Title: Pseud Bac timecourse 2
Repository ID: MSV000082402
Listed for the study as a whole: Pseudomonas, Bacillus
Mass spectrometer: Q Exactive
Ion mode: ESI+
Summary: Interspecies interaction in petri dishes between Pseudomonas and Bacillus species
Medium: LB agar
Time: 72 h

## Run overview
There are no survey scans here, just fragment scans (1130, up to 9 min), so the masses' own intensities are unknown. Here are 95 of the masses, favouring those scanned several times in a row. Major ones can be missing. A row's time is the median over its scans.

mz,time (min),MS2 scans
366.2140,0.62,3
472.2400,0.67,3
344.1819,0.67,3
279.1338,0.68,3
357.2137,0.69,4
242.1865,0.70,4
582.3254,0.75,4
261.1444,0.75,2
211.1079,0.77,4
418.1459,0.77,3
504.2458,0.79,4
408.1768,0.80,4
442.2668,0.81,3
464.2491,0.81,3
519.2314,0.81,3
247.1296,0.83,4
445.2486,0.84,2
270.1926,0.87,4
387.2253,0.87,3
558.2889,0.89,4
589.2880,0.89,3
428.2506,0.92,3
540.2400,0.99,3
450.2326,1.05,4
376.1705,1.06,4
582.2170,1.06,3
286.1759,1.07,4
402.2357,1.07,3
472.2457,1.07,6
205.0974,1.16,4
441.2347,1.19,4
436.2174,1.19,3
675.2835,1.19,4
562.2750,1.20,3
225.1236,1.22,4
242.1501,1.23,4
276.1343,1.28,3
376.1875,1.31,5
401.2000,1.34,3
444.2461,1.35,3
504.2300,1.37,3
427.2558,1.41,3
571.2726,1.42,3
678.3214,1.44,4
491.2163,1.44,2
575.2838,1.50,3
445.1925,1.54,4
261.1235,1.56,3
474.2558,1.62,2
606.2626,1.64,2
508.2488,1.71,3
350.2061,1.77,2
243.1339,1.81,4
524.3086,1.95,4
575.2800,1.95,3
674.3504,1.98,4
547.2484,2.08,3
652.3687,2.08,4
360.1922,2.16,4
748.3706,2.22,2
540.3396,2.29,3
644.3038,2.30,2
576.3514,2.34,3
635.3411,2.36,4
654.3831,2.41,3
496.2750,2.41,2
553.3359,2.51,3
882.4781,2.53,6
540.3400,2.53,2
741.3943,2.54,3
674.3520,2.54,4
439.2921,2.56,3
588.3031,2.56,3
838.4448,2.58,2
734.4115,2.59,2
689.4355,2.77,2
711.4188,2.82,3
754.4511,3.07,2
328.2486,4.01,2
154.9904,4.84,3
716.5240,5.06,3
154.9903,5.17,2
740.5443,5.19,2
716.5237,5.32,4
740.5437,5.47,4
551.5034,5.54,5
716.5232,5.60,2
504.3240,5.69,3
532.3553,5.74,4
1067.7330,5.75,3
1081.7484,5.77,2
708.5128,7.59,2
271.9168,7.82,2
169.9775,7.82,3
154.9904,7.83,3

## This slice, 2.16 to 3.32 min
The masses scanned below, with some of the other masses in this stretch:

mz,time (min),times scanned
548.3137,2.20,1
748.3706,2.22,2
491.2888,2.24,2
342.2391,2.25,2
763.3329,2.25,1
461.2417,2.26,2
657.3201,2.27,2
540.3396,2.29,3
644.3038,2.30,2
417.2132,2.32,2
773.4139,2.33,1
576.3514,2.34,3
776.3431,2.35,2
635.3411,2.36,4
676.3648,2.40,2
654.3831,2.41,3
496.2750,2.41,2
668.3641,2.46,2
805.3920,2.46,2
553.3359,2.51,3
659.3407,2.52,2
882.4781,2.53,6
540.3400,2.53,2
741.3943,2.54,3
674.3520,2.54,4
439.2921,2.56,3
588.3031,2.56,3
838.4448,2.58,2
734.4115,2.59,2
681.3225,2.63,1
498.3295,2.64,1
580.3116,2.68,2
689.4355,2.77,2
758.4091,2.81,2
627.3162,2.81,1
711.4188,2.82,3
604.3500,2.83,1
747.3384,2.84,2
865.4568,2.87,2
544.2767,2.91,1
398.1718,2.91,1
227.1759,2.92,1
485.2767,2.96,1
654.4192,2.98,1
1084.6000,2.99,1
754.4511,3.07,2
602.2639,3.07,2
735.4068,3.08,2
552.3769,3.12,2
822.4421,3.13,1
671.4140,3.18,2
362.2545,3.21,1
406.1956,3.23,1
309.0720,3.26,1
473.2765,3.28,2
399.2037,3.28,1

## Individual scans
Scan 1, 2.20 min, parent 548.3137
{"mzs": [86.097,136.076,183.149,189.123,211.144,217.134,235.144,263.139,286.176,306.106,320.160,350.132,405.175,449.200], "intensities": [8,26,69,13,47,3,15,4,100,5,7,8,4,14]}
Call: By mass alone: 136.076 C8H10NO+, 86.097 C5H12N+. Possible markers: 136.076 (tyrosine immonium).

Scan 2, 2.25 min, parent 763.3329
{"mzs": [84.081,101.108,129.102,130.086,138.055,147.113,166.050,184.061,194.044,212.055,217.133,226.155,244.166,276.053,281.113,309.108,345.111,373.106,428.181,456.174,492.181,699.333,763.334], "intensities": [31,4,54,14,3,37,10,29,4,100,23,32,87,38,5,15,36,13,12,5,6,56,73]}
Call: Ion formula probably C35H51N6O11S+. Estimated probability 0.67.
Annotated peaks:
- m/z 763.334 precursor
- m/z 699.333 C34H47N6O10+ (loss of CH4OS)
- m/z 456.174 C18H26N5O9+
- m/z 309.108 C14H17N2O6+
- m/z 281.113 C13H17N2O5+
- m/z 276.053 C10H14NO6S+
- m/z 244.166 C11H22N3O3+
- m/z 226.155 C11H20N3O2+
- m/z 217.133 C13H17N2O+
- m/z 212.055 C9H10NO5+
- m/z 194.044 C9H8NO4+
- m/z 184.061 C8H10NO4+
- m/z 166.050 C8H8NO3+
- m/z 147.113 C6H15N2O2+
- m/z 130.086 C6H12NO2+
- m/z 129.102 C6H13N2O+
- m/z 101.108 C5H13N2+
- m/z 84.081 C5H10N+

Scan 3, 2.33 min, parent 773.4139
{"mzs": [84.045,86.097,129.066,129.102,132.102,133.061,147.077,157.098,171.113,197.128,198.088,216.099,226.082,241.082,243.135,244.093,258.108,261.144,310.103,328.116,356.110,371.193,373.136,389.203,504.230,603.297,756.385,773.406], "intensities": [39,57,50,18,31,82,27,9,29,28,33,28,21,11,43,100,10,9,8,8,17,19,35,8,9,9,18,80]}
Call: By mass alone: 171.113 C8H15N2O2+, 157.098 C7H13N2O2+, 147.077 C5H11N2O3+, 129.102 C6H13N2O+, 129.066 C5H9N2O2+, 86.097 C5H12N+, 84.045 C4H6NO+. Possible markers: 86.097 (leucine or isoleucine immonium), 84.045 (glutamate or glutamine fragment).

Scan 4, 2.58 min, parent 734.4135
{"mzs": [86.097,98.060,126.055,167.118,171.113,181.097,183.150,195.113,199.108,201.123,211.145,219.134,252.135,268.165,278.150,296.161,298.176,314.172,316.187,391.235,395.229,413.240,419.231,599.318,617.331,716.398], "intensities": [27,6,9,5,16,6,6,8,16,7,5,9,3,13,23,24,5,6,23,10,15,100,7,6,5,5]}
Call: Ion formula probably C35H56N7O10+. Estimated probability 0.55.
Annotated peaks:
- m/z 716.398 C35H54N7O9+ (loss of H2O)
- m/z 599.318 C30H43N6O7+ (loss of C5H13NO3)
- m/z 391.235 C20H31N4O4+
- m/z 298.176 C14H24N3O4+
- m/z 278.150 C14H20N3O3+
- m/z 268.165 C13H22N3O3+
- m/z 219.134 C9H19N2O4+
- m/z 211.145 C11H19N2O2+
- m/z 201.123 C9H17N2O3+
- m/z 199.108 C9H15N2O3+
- m/z 195.113 C10H15N2O2+
- m/z 183.150 C10H19N2O+
- m/z 181.097 C9H13N2O2+
- m/z 171.113 C8H15N2O2+
- m/z 167.118 C9H15N2O+
- m/z 126.055 C6H8NO2+
- m/z 98.060 C5H8NO+
- m/z 86.097 C5H12N+

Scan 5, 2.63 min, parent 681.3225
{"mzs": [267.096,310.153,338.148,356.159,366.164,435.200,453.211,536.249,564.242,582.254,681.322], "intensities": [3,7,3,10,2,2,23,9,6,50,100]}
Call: Likely formula C32H46N6O9 ([M+Na]+, ion C32H46N6NaO9+). Estimated probability 0.99.
Annotated peaks:
- m/z 681.322 precursor
- m/z 564.242 C27H35N5NaO7+ (loss of C5H11NO2)
- m/z 356.159 C17H23N3NaO4+
- m/z 338.148 C17H21N3NaO3+
- m/z 310.153 C16H21N3NaO2+

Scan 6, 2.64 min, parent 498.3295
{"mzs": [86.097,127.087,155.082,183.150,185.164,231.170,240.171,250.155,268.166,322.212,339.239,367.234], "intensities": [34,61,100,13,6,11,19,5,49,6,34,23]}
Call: Likely formula C24H43N5O6 ([M+H]+, ion C24H44N5O6+). Estimated probability 0.98. Likely class: Polypeptides.
Annotated peaks:
- m/z 367.234 C18H31N4O4+ (loss of C6H13NO2)
- m/z 339.239 C17H31N4O3+ (loss of C7H13NO3)
- m/z 322.212 C17H28N3O3+ (loss of C7H16N2O3)
- m/z 268.166 C13H22N3O3+
- m/z 250.155 C13H20N3O2+
- m/z 240.171 C12H22N3O2+
- m/z 231.170 C11H23N2O3+
- m/z 185.164 C10H21N2O+
- m/z 183.150 C10H19N2O+
- m/z 155.082 C7H11N2O2+
- m/z 127.087 C6H11N2O+
- m/z 86.097 C5H12N+

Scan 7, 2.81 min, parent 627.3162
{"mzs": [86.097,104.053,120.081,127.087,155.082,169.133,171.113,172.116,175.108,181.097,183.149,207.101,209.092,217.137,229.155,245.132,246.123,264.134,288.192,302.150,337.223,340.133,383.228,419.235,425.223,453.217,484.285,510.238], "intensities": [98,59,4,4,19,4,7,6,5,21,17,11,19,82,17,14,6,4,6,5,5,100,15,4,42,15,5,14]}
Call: Likely formula C28H46N6O8S ([M+H]+, ion C28H47N6O8S+). Estimated probability 0.91.
Annotated peaks:
- m/z 510.238 C23H36N5O6S+ (loss of C5H11NO2)
- m/z 484.285 C24H42N3O5S+ (loss of C4H5N3O3)
- m/z 453.217 C21H33N4O5S+ (loss of C7H14N2O3)
- m/z 425.223 C20H33N4O4S+
- m/z 419.235 C23H35N2O3S+
- m/z 288.192 C13H26N3O4+
- m/z 246.123 C13H16N3O2+
- m/z 229.155 C11H21N2O3+
- m/z 217.137 C10H21N2OS+
- m/z 209.092 C10H13N2O3+
- m/z 207.101 C12H15O3+
- m/z 183.149 C10H19N2O+
- m/z 181.097 C9H13N2O2+
- m/z 175.108 C7H15N2O3+
- m/z 172.116 C9H18NS+
- m/z 171.113 C8H15N2O2+
- m/z 155.082 C7H11N2O2+
- m/z 127.087 C6H11N2O+
- m/z 104.053 C4H10NS+
- m/z 86.097 C5H12N+

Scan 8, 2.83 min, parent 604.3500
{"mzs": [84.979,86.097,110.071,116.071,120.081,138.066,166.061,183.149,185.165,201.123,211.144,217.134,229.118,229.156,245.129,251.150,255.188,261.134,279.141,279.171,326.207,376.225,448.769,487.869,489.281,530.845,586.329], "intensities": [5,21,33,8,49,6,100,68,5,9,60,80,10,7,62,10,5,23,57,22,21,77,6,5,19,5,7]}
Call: By mass alone: 138.066 C6H8N3O+, 120.081 C8H10N+, 116.071 C5H10NO2+, 110.071 C5H8N3+, 86.097 C5H12N+. Possible markers: 120.081 (phenylalanine immonium), 110.071 (histidine immonium), 86.097 (leucine or isoleucine immonium).

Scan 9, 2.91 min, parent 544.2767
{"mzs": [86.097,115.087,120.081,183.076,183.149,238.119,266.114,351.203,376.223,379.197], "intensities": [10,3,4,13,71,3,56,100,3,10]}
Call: Likely formula C27H37N5O7 ([M+H]+, ion C27H38N5O7+). Estimated probability 0.92.
Candidates for C27H37N5O7 [M+H]+, with the chance of each:
- CCC(C)C(NC(=O)C1CCCN1C(=O)CNC(=O)C1CCC(=O)N1)C(=O)NC(Cc1ccccc1)C(=O)O (in silico) (21%)
- something else (79%)
Annotated peaks:
- m/z 379.197 C18H27N4O5+ (loss of C9H11NO2)
- m/z 351.203 C17H27N4O4+ (loss of C10H11NO3)
- m/z 266.114 C12H16N3O4+
- m/z 183.149 C10H19N2O+
- m/z 183.076 C8H11N2O3+
- m/z 120.081 C8H10N+
- m/z 86.097 C5H12N+

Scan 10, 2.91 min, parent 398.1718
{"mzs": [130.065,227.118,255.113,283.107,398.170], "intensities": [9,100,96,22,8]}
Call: Likely formula C21H23N3O5 ([M+H]+, ion C21H24N3O5+). Estimated probability 0.95. Likely class: Carboxylic acids and derivatives.
Annotated peaks:
- m/z 398.170 precursor
- m/z 283.107 C16H15N2O3+ (loss of C5H9NO2)
- m/z 255.113 C15H15N2O2+ (loss of C6H9NO3)
- m/z 227.118 C14H15N2O+ (loss of C7H9NO4)
- m/z 130.065 C9H8N+

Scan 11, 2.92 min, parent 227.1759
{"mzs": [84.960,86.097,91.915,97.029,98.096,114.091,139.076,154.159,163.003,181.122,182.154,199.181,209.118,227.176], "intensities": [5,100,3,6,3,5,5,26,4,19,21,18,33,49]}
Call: Ion formula C12H23N2O2+; adduct and structure open. Estimated probability 1.00. Likely class: Carboxylic acids and derivatives. May be an in-source fragment.
Annotated peaks:
- m/z 227.176 precursor
- m/z 199.181 C11H23N2O+ (loss of CO)
- m/z 182.154 C11H20NO+ (loss of CH3NO)
- m/z 181.122 C11H17O2+ (loss of CH6N2)
- m/z 154.159 C10H20N+ (loss of C2H3NO2)
- m/z 139.076 C8H11O2+ (loss of C4H12N2)
- m/z 114.091 C6H12NO+ (loss of C6H11NO)
- m/z 97.029 C5H5O2+ (loss of C7H18N2)
- m/z 86.097 C5H12N+ (loss of C7H11NO2)

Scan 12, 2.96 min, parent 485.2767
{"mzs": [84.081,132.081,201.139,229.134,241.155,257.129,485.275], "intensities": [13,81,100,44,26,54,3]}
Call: Ion formula C26H37N4O5+; adduct and structure open. Estimated probability 0.92.
Annotated peaks:
- m/z 485.275 precursor
- m/z 257.129 C15H17N2O2+
- m/z 241.155 C12H21N2O3+
- m/z 229.134 C14H17N2O+
- m/z 201.139 C13H17N2+
- m/z 132.081 C9H10N+
- m/z 84.081 C5H10N+

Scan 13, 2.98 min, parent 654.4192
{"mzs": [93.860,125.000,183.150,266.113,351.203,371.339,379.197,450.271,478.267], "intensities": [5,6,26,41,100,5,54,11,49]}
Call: Unknown.

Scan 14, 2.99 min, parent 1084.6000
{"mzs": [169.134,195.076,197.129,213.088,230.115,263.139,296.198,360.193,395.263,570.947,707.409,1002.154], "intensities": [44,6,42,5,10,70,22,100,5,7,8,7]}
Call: [M+H]+ of C52H81N11O14; a weak lead is CC(C)C(NC(=O)C(NC(=O)C1CCCN1C(=O)C(NC(=O)C(CCC(N)=O)NC(=O)C(N)C(C)O)C(C)O)C(C)C)C(=O)NC(C(=O)N1CCCC1C(=O)N1CCCC1C(=O)NC(Cc1ccccc1)C(=O)O)C(C)C or something close to it. Estimated probability 0.50. Likely class: Carboxylic acids and derivatives.
Candidates for C52H81N11O14 [M+H]+, with the chance of each:
- CC(C)C(NC(=O)C(NC(=O)C1CCCN1C(=O)C(NC(=O)C(CCC(N)=O)NC(=O)C(N)C(C)O)C(C)O)C(C)C)C(=O)NC(C(=O)N1CCCC1C(=O)N1CCCC1C(=O)NC(Cc1ccccc1)C(=O)O)C(C)C (35%)
- something else (65%)
Annotated peaks:
- m/z 263.139 C14H19N2O3+
- m/z 230.115 C10H12N7+
- m/z 197.129 C10H17N2O2+
- m/z 169.134 C9H17N2O+

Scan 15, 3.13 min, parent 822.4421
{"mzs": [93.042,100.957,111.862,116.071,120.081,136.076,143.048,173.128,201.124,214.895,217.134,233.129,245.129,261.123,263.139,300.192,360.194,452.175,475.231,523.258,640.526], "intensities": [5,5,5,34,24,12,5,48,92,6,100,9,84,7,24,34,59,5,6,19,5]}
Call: Likely formula C42H59N7O10 ([M+H]+, ion C42H60N7O10+). Estimated probability 0.97.
Candidates for C42H59N7O10 [M+H]+, with the chance of each:
- CC(C)CC(NC(=O)C(N)CO)C(=O)NC(C(=O)NC(Cc1ccc(O)cc1)C(=O)N1CCCC1C(=O)NC(Cc1ccccc1)C(=O)N1CCCC1C(=O)O)C(C)C (in silico) (8%)
- CCC(C)C(NC(=O)C(N)CO)C(=O)NC(C(=O)NC(Cc1ccc(O)cc1)C(=O)N1CCCC1C(=O)NC(Cc1ccccc1)C(=O)N1CCCC1C(=O)O)C(C)C (in silico) (3%)
- something else (89%)
Annotated peaks:
- m/z 263.139 C14H19N2O3+
- m/z 261.123 C14H17N2O3+
- m/z 245.129 C14H17N2O2+
- m/z 233.129 C13H17N2O2+
- m/z 217.134 C13H17N2O+
- m/z 201.124 C9H17N2O3+
- m/z 173.128 C8H17N2O2+
- m/z 136.076 C8H10NO+
- m/z 120.081 C8H10N+
- m/z 116.071 C5H10NO2+

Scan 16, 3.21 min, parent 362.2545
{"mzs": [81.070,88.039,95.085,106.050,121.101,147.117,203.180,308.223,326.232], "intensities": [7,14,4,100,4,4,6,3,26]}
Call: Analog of 3-hydroxylauroyl serine (CCCCCCCCCC(O)CC(=O)NC(CO)C(=O)O); mass difference +58.0419, +C3H6O. So [M+H]+ of C18H35NO6. The scaffold is a hypothesis.
Annotated peaks:
- m/z 326.232 C18H32NO4+ (loss of 2 H2O)
- m/z 121.101 C9H13+
- m/z 106.050 C3H8NO3+
- m/z 95.085 C7H11+
- m/z 88.039 C3H6NO2+
- m/z 81.070 C6H9+

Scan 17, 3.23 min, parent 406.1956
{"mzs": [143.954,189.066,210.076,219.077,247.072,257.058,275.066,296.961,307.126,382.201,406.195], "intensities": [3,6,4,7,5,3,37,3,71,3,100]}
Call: Likely formula C18H29N3O6 ([M+Na]+, ion C18H29N3NaO6+). This ion alone may not settle the call. Estimated probability 0.92.
Annotated peaks:
- m/z 406.195 precursor
- m/z 307.126 C13H20N2NaO5+ (loss of C5H9NO)
- m/z 210.076 C10H12NO4+ (loss of C8H17N2NaO2)
- m/z 189.066 C10H9N2O2+

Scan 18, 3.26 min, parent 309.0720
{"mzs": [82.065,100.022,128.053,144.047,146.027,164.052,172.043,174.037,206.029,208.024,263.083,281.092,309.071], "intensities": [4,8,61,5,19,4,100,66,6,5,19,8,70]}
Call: [M+H]+ of C14H16N2O2S2; best candidate, uncertain: CN1C(C(=O)O)CSC1C1CSC(c2ccccc2)=N1. Estimated probability 0.60.
Candidates for C14H16N2O2S2 [M+H]+, with the chance of each:
- CN1C(C(=O)O)CSC1C1CSC(c2ccccc2)=N1 (60%)
- something else (40%)
Annotated peaks:
- m/z 309.071 precursor
- m/z 174.037 C10H8NS+ (loss of C4H9NO2S)
- m/z 172.043 C7H10NO2S+ (loss of C7H7NS)
- m/z 146.027 C5H8NO2S+ (loss of C9H9NS)
- m/z 144.047 C6H10NOS+ (loss of C8H7NOS)
- m/z 128.053 C6H10NS+ (loss of C8H7NO2S)
- m/z 100.022 C4H6NS+
- m/z 82.065 C5H8N+

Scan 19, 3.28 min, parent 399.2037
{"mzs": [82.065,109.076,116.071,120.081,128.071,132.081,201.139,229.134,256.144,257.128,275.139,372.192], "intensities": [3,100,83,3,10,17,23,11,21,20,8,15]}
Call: Likely formula C21H26N4O4 ([M+H]+, ion C21H27N4O4+). Estimated probability 0.99. Likely class: Carboxylic acids and derivatives.
Candidates for C21H26N4O4 [M+H]+, with the chance of each:
- N#CCN1CCCC1C(=O)NC(Cc1ccccc1)C(=O)N1CCCC1C(=O)O (in silico) (17%)
- something else (83%)
Annotated peaks:
- m/z 372.192 C20H26N3O4+ (loss of HCN)
- m/z 275.139 C15H19N2O3+ (loss of C6H8N2O)
- m/z 257.128 C15H17N2O2+ (loss of C6H10N2O2)
- m/z 256.144 C15H18N3O+ (loss of C6H9NO3)
- m/z 229.134 C14H17N2O+ (loss of C7H10N2O3)
- m/z 201.139 C13H17N2+ (loss of C8H10N2O4)
- m/z 132.081 C9H10N+
- m/z 128.071 C6H10NO2+
- m/z 116.071 C5H10NO2+
- m/z 109.076 C6H9N2+

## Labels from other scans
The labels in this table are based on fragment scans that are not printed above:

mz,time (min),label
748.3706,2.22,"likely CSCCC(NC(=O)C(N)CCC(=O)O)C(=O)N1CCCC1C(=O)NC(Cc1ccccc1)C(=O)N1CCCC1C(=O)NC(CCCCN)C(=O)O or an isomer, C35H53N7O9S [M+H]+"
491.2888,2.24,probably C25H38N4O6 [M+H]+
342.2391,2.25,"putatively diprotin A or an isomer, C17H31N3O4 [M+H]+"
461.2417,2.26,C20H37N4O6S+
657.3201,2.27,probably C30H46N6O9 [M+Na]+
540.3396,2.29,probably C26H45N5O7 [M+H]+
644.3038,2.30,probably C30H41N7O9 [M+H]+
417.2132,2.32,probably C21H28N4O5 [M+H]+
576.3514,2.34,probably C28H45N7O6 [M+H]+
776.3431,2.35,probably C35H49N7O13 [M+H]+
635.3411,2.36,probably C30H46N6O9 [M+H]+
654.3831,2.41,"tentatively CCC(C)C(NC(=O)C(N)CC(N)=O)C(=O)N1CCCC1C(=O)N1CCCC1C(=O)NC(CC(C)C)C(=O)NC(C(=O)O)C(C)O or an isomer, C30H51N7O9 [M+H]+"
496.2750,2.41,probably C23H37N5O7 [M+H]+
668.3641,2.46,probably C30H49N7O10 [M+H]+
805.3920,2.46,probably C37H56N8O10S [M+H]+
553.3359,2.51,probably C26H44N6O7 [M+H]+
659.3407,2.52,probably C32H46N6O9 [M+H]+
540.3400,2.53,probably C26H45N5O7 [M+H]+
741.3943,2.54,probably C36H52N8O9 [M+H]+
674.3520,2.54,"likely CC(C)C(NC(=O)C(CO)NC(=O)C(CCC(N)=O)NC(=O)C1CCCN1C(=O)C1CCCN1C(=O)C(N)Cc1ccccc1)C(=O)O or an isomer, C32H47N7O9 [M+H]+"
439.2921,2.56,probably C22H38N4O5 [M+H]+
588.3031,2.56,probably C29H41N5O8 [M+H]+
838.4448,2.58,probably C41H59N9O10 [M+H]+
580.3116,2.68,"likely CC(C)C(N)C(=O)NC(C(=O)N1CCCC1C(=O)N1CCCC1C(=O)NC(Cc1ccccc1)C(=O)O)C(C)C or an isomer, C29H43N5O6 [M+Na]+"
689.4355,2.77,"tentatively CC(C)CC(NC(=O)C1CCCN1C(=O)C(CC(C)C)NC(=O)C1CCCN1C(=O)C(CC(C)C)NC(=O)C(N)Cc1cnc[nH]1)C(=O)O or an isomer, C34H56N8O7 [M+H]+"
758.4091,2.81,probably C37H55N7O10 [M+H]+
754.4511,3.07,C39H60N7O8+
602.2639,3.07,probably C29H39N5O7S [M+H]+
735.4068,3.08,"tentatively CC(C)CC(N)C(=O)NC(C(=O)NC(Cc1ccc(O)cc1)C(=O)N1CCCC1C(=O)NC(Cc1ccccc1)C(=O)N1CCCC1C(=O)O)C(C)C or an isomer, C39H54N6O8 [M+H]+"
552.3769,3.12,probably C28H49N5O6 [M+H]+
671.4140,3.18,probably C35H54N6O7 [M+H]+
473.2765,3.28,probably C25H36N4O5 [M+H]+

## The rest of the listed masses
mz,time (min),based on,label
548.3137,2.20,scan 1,unlabelled
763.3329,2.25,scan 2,tentatively C35H51N6O11S+
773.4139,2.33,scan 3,unlabelled
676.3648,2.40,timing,probably [M+Na]+ of the molecule that gives 654.3831 (C30H51N7O9)
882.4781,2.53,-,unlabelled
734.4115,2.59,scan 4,tentatively C35H56N7O10+
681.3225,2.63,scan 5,probably C32H46N6O9 [M+Na]+
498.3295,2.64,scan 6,probably C24H43N5O6 [M+H]+
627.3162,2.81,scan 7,probably C28H46N6O8S [M+H]+
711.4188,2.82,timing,probably [M+Na]+ of the molecule that gives 689.4355 (C34H56N8O7)
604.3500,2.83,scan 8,unlabelled
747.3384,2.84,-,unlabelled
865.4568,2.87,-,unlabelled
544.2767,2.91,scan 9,probably C27H37N5O7 [M+H]+
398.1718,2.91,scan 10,probably C21H23N3O5 [M+H]+
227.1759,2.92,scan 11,C12H23N2O2+
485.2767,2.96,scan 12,C26H37N4O5+
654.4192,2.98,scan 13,unlabelled
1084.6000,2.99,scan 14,"tentatively CC(C)C(NC(=O)C(NC(=O)C1CCCN1C(=O)C(NC(=O)C(CCC(N)=O)NC(=O)C(N)C(C)O)C(C)O)C(C)C)C(=O)NC(C(=O)N1CCCC1C(=O)N1CCCC1C(=O)NC(Cc1ccccc1)C(=O)O)C(C)C or an isomer, C52H81N11O14 [M+H]+"
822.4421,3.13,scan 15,probably C42H59N7O10 [M+H]+
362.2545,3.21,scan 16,probably C18H35NO6 [M+H]+
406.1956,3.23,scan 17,probably C18H29N3O6 [M+Na]+
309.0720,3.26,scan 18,"tentatively CN1C(C(=O)O)CSC1C1CSC(c2ccccc2)=N1, C14H16N2O2S2 [M+H]+"
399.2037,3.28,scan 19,probably C21H26N4O4 [M+H]+

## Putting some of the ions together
- At 2.41 min, 2 masses probably come from one molecule, tentatively CCC(C)C(NC(=O)C(N)CC(N)=O)C(=O)N1CCCC1C(=O)N1CCCC1C(=O)NC(CC(C)C)C(=O)NC(C(=O)O)C(C)O or an isomer (C30H51N7O9): 654.3831 [M+H]+ and 676.3648 [M+Na]+.
- At 2.77 min, 2 masses probably come from one molecule, tentatively CC(C)CC(NC(=O)C1CCCN1C(=O)C(CC(C)C)NC(=O)C1CCCN1C(=O)C(CC(C)C)NC(=O)C(N)Cc1cnc[nH]1)C(=O)O or an isomer (C34H56N8O7): 689.4355 [M+H]+ and 711.4188 [M+Na]+.